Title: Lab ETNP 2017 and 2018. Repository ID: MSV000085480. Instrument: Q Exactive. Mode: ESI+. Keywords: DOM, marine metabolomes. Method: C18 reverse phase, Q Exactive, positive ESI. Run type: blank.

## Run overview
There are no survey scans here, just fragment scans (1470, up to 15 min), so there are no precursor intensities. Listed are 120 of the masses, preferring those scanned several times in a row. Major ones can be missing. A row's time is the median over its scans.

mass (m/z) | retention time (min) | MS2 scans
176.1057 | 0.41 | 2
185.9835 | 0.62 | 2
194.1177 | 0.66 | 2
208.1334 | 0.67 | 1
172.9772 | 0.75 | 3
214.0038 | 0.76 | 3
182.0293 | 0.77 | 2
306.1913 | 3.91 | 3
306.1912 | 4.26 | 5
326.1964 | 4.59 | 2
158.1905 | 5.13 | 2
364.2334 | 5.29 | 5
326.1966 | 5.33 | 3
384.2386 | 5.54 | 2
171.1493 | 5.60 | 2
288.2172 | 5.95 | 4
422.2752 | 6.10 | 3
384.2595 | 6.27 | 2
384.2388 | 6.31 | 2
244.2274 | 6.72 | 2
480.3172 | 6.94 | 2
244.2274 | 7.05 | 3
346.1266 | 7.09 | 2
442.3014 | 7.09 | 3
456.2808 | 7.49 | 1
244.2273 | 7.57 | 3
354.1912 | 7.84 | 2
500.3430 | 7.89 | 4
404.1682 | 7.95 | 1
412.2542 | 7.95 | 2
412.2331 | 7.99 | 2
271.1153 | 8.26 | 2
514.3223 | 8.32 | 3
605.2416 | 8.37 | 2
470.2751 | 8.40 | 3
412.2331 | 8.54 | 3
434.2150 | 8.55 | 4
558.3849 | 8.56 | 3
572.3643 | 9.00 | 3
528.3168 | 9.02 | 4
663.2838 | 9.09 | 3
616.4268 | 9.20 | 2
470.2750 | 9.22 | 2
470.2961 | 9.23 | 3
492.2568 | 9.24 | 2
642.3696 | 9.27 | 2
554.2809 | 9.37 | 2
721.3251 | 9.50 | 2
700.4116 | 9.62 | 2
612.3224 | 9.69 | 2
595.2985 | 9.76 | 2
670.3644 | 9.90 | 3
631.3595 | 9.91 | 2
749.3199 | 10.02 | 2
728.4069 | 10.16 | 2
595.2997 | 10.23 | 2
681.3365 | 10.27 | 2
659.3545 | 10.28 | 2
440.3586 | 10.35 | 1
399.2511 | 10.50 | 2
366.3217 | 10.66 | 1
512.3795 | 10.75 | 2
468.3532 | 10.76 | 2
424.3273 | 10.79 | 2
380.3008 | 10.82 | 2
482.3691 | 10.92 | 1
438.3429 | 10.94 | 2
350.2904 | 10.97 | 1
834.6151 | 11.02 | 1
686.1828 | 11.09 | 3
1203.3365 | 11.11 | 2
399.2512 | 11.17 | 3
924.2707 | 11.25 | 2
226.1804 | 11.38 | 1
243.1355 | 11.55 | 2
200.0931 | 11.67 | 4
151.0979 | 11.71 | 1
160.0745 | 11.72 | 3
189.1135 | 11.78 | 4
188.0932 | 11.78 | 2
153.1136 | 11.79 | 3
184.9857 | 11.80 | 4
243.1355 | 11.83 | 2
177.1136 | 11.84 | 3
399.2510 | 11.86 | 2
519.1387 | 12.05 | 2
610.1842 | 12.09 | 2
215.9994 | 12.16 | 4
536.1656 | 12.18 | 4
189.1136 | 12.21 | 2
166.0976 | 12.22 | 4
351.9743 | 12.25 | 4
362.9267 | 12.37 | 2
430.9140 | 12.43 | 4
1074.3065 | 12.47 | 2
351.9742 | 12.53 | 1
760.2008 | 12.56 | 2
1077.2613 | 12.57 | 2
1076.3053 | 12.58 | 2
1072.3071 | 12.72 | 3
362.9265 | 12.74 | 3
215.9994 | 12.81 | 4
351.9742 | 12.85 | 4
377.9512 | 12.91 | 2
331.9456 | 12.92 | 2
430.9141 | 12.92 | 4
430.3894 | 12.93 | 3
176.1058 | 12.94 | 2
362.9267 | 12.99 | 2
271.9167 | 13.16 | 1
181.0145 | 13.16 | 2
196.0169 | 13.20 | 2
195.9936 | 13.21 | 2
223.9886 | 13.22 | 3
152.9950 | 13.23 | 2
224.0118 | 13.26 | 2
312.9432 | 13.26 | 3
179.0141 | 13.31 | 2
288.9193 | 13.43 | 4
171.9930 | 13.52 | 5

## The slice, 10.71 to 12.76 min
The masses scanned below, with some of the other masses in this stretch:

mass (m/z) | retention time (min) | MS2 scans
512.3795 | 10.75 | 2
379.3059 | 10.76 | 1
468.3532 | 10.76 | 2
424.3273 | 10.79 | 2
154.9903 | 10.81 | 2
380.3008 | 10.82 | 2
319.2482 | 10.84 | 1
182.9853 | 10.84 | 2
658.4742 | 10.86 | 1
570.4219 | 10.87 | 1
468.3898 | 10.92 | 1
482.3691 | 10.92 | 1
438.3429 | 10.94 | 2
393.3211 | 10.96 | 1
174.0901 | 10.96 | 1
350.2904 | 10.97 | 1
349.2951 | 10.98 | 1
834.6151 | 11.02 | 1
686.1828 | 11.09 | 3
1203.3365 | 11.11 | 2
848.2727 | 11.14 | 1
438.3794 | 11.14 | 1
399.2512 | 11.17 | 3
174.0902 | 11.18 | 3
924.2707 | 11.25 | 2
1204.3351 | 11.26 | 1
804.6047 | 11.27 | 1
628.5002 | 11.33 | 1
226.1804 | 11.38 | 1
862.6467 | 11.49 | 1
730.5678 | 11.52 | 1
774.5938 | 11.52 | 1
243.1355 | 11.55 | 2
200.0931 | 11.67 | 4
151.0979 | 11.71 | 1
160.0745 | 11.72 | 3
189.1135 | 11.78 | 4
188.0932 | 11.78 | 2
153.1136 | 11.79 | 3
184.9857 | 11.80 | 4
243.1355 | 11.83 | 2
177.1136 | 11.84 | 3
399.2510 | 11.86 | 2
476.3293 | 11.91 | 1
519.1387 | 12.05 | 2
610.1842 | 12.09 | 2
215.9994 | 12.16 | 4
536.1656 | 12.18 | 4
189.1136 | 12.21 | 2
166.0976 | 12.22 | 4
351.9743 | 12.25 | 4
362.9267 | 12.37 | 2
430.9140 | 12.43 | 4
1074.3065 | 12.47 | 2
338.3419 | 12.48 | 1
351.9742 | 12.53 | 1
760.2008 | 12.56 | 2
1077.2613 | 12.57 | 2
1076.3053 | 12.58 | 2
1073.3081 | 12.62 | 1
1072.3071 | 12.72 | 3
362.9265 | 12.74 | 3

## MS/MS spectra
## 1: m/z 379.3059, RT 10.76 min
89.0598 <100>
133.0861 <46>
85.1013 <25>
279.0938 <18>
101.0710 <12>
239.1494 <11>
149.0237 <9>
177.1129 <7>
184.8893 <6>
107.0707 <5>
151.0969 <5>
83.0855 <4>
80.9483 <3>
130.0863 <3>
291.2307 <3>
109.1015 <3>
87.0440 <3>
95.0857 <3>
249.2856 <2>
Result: Tentatively 2-[2-[2-[2-(2-decoxyethoxy)ethoxy]ethoxy]ethoxy]ethanol, CCCCCCCCCCOCCOCCOCCOCCOCCO or a related isomer (C20H42O6, [M+H]+). Confidence 0.61.
Annotated peaks:
  239.1494 C10H23O6+
  177.1129 C8H17O4+
  151.0969 C6H15O4+
  133.0861 C6H13O3+
  107.0707 C4H11O3+
  89.0598 C4H9O2+
  85.1013 C6H13+
  83.0855 C6H11+

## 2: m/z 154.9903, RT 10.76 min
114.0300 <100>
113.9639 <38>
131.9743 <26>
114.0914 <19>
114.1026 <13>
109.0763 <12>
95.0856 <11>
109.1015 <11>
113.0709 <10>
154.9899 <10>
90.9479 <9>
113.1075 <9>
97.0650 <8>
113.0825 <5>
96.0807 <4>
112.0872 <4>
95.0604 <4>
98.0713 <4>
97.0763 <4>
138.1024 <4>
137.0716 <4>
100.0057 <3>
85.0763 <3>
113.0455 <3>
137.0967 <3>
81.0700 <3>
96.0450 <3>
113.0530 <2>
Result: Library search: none. No confident formula.

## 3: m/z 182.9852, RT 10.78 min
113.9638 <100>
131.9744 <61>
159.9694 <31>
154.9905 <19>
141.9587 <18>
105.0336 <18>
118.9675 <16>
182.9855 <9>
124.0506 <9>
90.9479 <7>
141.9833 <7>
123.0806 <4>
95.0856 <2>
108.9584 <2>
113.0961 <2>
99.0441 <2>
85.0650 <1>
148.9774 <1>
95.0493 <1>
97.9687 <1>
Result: Likely inorganic or metal-containing ion. Confidence 0.80.

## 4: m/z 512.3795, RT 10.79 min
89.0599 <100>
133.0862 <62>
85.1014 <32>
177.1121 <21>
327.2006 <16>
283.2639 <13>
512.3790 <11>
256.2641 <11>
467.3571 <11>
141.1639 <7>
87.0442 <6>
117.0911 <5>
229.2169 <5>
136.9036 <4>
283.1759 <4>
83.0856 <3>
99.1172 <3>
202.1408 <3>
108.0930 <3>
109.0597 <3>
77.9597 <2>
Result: Ion C25H54NO9+, likely [M+NH4]+ of C25H50O9; structure open. Confidence 0.86. Class: Carboxylic acids and derivatives.
Annotated peaks:
  512.3790 precursor
  467.3571 C24H51O8+ loss of CH3NO
  327.2006 C14H31O8+
  256.2641 C16H34NO+
  229.2169 C14H29O2+
  177.1121 C8H17O4+
  141.1639 C10H21+
  133.0862 C6H13O3+
  117.0911 C6H13O2+
  89.0599 C4H9O2+
  87.0442 C4H7O2+
  85.1014 C6H13+

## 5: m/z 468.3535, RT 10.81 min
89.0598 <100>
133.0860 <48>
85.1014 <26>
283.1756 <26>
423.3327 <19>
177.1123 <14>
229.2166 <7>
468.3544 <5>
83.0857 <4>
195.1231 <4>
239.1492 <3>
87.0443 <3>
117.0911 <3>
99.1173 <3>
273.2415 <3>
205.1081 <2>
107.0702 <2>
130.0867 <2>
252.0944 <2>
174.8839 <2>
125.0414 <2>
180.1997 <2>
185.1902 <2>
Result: Ion C23H50NO8+, likely [M+NH4]+ of C23H46O8; structure open. This scan alone may not settle the call. Confidence 0.78.
Annotated peaks:
  468.3544 precursor
  423.3327 C22H47O7+ loss of CH3NO
  283.1756 C12H27O7+
  229.2166 C14H29O2+
  177.1123 C8H17O4+
  133.0860 C6H13O3+
  89.0598 C4H9O2+
  85.1014 C6H13+
Ranked candidates for C23H46O8 [M+NH4]+:
  0.12 CCCCCCCCCCOCCOCCOCCOCCOCCOCC(=O)OC
  0.88 other

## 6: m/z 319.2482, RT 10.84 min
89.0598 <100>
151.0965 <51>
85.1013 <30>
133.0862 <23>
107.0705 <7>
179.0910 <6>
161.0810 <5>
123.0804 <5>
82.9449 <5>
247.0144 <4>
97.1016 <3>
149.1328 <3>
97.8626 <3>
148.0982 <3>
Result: Tentative composition C17H35O5+. This ion alone may not settle the call. Confidence 0.75.
Annotated peaks:
  179.0910 C7H15O5+
  161.0810 C7H13O4+
  151.0965 C6H15O4+
  123.0804 C8H11O+
  107.0705 C4H11O3+
  85.1013 C6H13+

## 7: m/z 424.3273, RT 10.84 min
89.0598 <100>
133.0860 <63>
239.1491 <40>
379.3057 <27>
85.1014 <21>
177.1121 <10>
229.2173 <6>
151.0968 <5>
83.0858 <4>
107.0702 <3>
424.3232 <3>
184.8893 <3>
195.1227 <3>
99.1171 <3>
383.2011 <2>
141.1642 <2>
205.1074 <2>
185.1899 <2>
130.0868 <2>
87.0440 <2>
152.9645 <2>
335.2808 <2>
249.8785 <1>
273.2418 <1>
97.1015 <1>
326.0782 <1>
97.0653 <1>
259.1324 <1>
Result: Tentative composition C21H46NO7+. Confidence 0.58.
Annotated peaks:
  424.3232 precursor
  379.3057 C20H43O6+ loss of CH3NO
  239.1491 C10H23O6+
  229.2173 C14H29O2+
  177.1121 C8H17O4+
  151.0968 C6H15O4+
  133.0860 C6H13O3+
  89.0598 C4H9O2+
  85.1014 C6H13+
Ranked candidates for C21H42O7 [M+NH4]+:
  0.13 CCCCCCCCCCOCCOCCOCCOCCOCCOC=O (in silico)
  0.87 other

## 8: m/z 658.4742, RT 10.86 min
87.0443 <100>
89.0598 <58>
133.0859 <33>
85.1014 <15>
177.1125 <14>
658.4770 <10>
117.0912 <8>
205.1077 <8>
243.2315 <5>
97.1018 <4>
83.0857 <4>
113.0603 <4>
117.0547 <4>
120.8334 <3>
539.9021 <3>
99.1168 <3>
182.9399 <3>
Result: Ion C32H68NO12+, likely [M+NH4]+ of C32H64O12; structure open. Confidence 0.92.
Annotated peaks:
  658.4770 precursor
  243.2315 C15H31O2+
  205.1077 C9H17O5+
  177.1125 C8H17O4+
  133.0859 C6H13O3+
  117.0912 C6H13O2+
  97.1018 C7H13+
  89.0598 C4H9O2+
  87.0443 C4H7O2+
  85.1014 C6H13+
  83.0857 C6H11+
Ranked candidates for C32H64O12 [M+NH4]+:
  0.06 CCCCCCCCCCCC(=O)OCCOCCOCCOCCOCCOCCOCCOCCOCCOCCO
  0.05 CCCCCCCCCCOCCOCCOCCOCCOCCOCCOCCOCCOCCOCCOC(C)=O
  0.04 CCCCCCCCCCCCOCCOCCOCCOCCOCCOCCOCCOCCOCCOCC(=O)O
  0.03 CCCCCCCCCCCOCCOCCOCCOCCOCCOCCOCCOCCOCCOCCC(=O)O (in silico)
  0.82 other

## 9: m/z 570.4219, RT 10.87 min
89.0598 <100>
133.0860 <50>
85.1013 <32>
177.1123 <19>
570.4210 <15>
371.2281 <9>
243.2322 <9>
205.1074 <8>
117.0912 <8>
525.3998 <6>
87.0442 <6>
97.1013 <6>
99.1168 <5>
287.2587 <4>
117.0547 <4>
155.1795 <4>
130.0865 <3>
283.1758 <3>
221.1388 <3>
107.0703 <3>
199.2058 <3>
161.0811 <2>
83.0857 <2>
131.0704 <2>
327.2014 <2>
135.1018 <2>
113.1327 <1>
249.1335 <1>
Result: Ion C28H60NO10+, likely [M+NH4]+ of C28H56O10; structure open. Confidence 0.94.
Annotated peaks:
  570.4210 precursor
  525.3998 C27H57O9+ loss of CH3NO
  371.2281 C16H35O9+
  287.2587 C17H35O3+
  243.2322 C15H31O2+
  205.1074 C9H17O5+
  177.1123 C8H17O4+
  155.1795 C11H23+
  133.0860 C6H13O3+
  117.0912 C6H13O2+
  117.0547 C5H9O3+
  99.1168 C7H15+
  97.1013 C7H13+
  89.0598 C4H9O2+
  87.0442 C4H7O2+
  85.1013 C6H13+

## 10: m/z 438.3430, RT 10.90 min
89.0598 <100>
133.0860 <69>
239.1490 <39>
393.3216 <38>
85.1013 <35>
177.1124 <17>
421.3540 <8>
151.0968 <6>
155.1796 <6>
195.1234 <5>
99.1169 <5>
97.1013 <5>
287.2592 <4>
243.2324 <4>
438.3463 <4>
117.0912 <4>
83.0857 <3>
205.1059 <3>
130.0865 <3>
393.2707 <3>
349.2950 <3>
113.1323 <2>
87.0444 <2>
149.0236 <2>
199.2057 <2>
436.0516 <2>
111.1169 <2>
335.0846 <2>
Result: Ion C22H48NO7+, likely [M+NH4]+ of C22H44O7; structure open. This scan alone may not settle the call. Confidence 0.85.
Annotated peaks:
  438.3463 precursor
  393.3216 C21H45O6+ loss of CH3NO
  287.2592 C17H35O3+
  243.2324 C15H31O2+
  239.1490 C10H23O6+
  195.1234 C8H19O5+
  177.1124 C8H17O4+
  155.1796 C11H23+
  151.0968 C6H15O4+
  133.0860 C6H13O3+
  99.1169 C7H15+
  97.1013 C7H13+
  89.0598 C4H9O2+
  85.1013 C6H13+
Ranked candidates for C22H44O7 [M+NH4]+:
  0.25 3,6,9,12,15-Pentaoxaheptacosanoicacid, CCCCCCCCCCCCOCCOCCOCCOCCOCC(=O)O
  0.75 other

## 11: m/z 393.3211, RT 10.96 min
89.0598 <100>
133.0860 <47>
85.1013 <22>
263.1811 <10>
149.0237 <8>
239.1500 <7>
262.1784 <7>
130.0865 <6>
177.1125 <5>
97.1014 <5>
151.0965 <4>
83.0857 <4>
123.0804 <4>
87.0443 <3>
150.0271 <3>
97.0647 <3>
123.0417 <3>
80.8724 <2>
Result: Tentatively 2-[2-[2-[2-(2-undecoxyethoxy)ethoxy]ethoxy]ethoxy]ethanol, CCCCCCCCCCCOCCOCCOCCOCCOCCO or a related isomer (C21H44O6, [M+H]+). Confidence 0.50.
Annotated peaks:
  239.1500 C10H23O6+
  97.1014 C7H13+
  85.1013 C6H13+

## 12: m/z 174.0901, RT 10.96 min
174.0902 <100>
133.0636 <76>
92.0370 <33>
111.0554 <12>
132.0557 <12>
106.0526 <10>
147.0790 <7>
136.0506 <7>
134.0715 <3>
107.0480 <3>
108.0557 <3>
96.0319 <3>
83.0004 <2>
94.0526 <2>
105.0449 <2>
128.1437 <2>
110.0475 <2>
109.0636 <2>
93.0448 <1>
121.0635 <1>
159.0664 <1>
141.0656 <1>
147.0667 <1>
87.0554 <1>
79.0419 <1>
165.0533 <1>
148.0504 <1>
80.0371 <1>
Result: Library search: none. No confident formula.

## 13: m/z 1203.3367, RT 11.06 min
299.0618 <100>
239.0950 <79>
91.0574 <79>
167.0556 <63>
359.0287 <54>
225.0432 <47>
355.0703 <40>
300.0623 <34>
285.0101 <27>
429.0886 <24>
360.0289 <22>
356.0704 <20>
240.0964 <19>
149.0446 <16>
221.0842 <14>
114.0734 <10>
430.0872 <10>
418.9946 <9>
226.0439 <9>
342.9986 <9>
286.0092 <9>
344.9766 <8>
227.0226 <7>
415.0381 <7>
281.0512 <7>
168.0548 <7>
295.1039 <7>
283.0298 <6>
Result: Likely siloxane background ion. Confidence 0.95.

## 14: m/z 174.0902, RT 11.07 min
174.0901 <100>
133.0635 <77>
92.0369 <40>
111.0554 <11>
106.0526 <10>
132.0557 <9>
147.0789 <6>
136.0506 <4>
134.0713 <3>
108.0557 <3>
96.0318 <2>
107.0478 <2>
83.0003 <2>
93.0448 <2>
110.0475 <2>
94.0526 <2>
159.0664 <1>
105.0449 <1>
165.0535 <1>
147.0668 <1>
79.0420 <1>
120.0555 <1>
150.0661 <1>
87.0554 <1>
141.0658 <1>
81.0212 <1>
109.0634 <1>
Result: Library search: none. No confident formula.

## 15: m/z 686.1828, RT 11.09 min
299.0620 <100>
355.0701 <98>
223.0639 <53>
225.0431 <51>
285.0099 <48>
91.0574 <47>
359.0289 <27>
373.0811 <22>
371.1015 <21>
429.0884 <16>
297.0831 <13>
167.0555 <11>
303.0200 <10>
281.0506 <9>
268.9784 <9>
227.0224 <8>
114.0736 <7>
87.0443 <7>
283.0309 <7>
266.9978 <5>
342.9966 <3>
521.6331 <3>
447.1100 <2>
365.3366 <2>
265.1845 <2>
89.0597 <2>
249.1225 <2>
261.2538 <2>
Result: Likely siloxane background ion. Confidence 0.95.

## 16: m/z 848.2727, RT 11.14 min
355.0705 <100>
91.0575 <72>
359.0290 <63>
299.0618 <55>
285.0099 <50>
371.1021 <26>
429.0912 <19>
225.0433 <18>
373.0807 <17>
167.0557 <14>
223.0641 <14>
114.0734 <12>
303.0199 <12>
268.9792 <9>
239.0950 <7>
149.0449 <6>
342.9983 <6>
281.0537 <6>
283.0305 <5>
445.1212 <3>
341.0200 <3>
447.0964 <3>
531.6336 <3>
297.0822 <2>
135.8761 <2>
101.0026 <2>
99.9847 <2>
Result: Likely siloxane background ion. Confidence 0.95.

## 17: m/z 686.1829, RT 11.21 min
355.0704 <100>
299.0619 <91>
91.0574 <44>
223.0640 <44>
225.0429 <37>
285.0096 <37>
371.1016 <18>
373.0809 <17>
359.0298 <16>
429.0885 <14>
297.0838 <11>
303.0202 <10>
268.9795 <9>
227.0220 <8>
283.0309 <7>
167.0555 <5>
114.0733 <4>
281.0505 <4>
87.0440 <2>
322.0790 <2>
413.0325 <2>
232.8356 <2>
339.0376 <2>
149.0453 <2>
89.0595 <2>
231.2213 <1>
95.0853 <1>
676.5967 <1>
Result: Likely siloxane background ion. Confidence 0.95.

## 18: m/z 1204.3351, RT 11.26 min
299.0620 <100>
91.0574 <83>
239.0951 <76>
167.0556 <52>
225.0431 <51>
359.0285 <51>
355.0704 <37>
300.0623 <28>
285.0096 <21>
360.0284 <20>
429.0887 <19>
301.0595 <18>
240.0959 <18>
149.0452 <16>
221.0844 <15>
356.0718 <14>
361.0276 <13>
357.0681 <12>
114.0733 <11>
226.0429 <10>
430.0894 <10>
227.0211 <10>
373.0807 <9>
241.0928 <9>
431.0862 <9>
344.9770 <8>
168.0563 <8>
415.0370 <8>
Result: Likely siloxane background ion. Confidence 0.95.

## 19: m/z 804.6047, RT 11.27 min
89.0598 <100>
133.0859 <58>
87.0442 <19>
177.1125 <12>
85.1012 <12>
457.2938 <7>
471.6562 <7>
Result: Ion C40H86NO14+, likely [M+NH4]+ of C40H82O14; structure open. Confidence 0.91.
Annotated peaks:
  177.1125 C8H17O4+
  133.0859 C6H13O3+
  89.0598 C4H9O2+
  87.0442 C4H7O2+
  85.1012 C6H13+
Ranked candidates for C40H82O14 [M+NH4]+:
  0.49 CCCCCCCCCCCCCCOCCOCCOCCOCCOCCOCCOCCOCCOCCOCCOCCOCCOCCO
  0.51 other

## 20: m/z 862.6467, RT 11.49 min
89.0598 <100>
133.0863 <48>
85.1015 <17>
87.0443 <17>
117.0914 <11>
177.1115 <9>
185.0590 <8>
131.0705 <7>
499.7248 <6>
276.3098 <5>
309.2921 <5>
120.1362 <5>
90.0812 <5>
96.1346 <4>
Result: Ion C43H92NO15+, likely [M+NH4]+ of C43H88O15; structure open. Confidence 0.92.
Annotated peaks:
  185.0590 C12H9O2+
  177.1115 C8H17O4+
  133.0863 C6H13O3+
  131.0705 C6H11O3+
  117.0914 C6H13O2+
  89.0598 C4H9O2+
  87.0443 C4H7O2+
  85.1015 C6H13+

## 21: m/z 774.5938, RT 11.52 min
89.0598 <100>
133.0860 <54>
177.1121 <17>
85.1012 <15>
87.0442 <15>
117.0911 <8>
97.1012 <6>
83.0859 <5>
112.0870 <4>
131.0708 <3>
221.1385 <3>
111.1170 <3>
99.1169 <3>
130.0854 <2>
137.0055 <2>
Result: Ion C39H84NO13+, likely [M+NH4]+ of C39H80O13; structure open. Confidence 0.99. Class: Organooxygen compounds.
Annotated peaks:
  177.1121 C8H17O4+
  133.0860 C6H13O3+
  117.0911 C6H13O2+
  97.1012 C7H13+
  89.0598 C4H9O2+
  87.0442 C4H7O2+
  85.1012 C6H13+
  83.0859 C6H11+
Ranked candidates for C39H80O13 [M+NH4]+:
  0.49 CCCCCCCCCCCCCCCOCCOCCOCCOCCOCCOCCOCCOCCOCCOCCOCCOCCO
  0.51 other

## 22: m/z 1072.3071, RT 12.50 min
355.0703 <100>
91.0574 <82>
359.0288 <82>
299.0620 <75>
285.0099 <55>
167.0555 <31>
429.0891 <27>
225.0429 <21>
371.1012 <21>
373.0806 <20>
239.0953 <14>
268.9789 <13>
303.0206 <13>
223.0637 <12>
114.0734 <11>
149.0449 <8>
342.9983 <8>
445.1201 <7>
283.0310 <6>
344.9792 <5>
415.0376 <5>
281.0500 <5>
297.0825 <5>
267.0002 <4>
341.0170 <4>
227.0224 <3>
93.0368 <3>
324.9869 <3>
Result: Likely siloxane background ion. Confidence 0.95.

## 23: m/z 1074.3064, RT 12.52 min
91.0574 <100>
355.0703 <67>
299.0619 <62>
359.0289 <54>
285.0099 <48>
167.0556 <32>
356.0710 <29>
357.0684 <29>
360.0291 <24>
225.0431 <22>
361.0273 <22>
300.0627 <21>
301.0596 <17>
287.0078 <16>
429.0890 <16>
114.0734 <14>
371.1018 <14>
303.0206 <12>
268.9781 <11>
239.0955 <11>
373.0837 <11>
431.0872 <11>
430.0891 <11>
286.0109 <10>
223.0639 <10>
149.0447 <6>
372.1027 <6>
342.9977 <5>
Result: Likely siloxane background ion. Confidence 0.95.

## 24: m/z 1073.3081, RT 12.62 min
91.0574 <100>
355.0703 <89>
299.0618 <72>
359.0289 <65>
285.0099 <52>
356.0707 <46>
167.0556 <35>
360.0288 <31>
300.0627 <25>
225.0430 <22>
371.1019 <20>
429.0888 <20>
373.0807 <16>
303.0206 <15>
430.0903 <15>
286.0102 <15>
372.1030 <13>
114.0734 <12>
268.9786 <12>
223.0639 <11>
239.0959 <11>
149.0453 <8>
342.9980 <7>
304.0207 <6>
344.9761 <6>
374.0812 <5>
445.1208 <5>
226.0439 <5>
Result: Likely siloxane background ion. Confidence 0.95.

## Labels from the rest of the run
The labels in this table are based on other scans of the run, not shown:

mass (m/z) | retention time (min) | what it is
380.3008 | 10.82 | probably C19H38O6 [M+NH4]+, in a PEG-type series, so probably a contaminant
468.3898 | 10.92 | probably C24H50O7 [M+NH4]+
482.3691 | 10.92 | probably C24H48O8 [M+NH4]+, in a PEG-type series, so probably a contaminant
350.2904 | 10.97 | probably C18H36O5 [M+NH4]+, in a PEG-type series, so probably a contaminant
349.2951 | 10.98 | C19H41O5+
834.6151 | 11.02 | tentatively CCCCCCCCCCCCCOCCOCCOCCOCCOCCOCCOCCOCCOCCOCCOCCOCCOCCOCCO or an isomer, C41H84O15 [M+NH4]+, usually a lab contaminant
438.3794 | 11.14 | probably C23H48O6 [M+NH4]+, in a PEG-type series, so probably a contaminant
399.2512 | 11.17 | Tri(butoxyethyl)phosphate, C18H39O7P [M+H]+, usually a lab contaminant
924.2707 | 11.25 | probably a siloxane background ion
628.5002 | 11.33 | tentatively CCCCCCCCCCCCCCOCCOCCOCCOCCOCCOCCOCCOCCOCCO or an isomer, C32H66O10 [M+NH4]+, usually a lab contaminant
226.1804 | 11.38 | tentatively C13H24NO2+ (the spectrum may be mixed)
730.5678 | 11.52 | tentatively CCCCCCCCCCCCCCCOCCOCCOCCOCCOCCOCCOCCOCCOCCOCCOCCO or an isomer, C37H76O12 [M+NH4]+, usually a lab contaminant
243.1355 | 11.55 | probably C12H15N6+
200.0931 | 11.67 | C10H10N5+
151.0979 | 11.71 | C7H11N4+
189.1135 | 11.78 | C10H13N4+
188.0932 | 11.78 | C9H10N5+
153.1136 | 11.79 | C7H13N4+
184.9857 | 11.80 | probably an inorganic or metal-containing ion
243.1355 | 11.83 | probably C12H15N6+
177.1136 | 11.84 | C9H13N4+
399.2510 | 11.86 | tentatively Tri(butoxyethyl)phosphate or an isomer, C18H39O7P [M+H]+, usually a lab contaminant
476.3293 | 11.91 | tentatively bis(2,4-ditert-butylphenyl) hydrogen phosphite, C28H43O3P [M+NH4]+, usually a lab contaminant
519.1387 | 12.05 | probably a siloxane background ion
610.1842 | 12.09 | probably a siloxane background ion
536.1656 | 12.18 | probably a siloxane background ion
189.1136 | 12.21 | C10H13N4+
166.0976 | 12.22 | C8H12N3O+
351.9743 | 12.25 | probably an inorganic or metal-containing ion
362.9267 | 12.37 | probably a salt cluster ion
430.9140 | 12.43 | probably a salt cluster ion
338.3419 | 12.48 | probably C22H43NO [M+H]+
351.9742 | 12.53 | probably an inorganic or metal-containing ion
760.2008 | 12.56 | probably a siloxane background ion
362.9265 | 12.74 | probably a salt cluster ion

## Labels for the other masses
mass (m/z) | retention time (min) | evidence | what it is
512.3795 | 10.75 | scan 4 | probably C25H50O9 [M+NH4]+, in a PEG-type series, so probably a contaminant
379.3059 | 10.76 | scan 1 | tentatively 2-[2-[2-[2-(2-decoxyethoxy)ethoxy]ethoxy]ethoxy]ethanol or an isomer, C20H42O6 [M+H]+, usually a lab contaminant
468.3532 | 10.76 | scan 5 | probably C23H46O8 [M+NH4]+, in a PEG-type series, so probably a contaminant
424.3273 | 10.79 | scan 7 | tentatively C21H46NO7+, in a PEG-type series, so probably a contaminant
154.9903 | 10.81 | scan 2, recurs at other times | unlabelled (perhaps background, or a peak's tail)
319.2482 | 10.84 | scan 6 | tentatively C17H35O5+
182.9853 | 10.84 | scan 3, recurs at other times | probably an inorganic or metal-containing ion (perhaps background, or a peak's tail)
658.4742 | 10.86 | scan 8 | probably C32H64O12 [M+NH4]+
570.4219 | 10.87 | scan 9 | probably C28H56O10 [M+NH4]+, in a PEG-type series, so probably a contaminant
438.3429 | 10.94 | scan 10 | probably C22H44O7 [M+NH4]+, in a PEG-type series, so probably a contaminant
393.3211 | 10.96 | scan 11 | tentatively 2-[2-[2-[2-(2-undecoxyethoxy)ethoxy]ethoxy]ethoxy]ethanol or an isomer, C21H44O6 [M+H]+, usually a lab contaminant
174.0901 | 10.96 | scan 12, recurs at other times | unlabelled (perhaps background, or a peak's tail)
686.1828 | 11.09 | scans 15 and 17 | probably a siloxane background ion
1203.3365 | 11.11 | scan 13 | probably a siloxane background ion
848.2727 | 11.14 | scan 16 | probably a siloxane background ion
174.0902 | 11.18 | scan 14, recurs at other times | unlabelled (perhaps background, or a peak's tail)
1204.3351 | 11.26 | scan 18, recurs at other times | probably a siloxane background ion (perhaps background, or a peak's tail)
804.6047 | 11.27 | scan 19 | probably C40H82O14 [M+NH4]+
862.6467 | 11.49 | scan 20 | probably C43H88O15 [M+NH4]+
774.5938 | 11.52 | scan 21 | probably C39H80O13 [M+NH4]+, in a PEG-type series, so probably a contaminant
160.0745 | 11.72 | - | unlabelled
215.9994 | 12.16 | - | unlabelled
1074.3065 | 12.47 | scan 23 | probably a siloxane background ion
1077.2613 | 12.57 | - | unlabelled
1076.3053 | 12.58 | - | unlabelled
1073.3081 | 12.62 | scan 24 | probably a siloxane background ion
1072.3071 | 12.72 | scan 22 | probably a siloxane background ion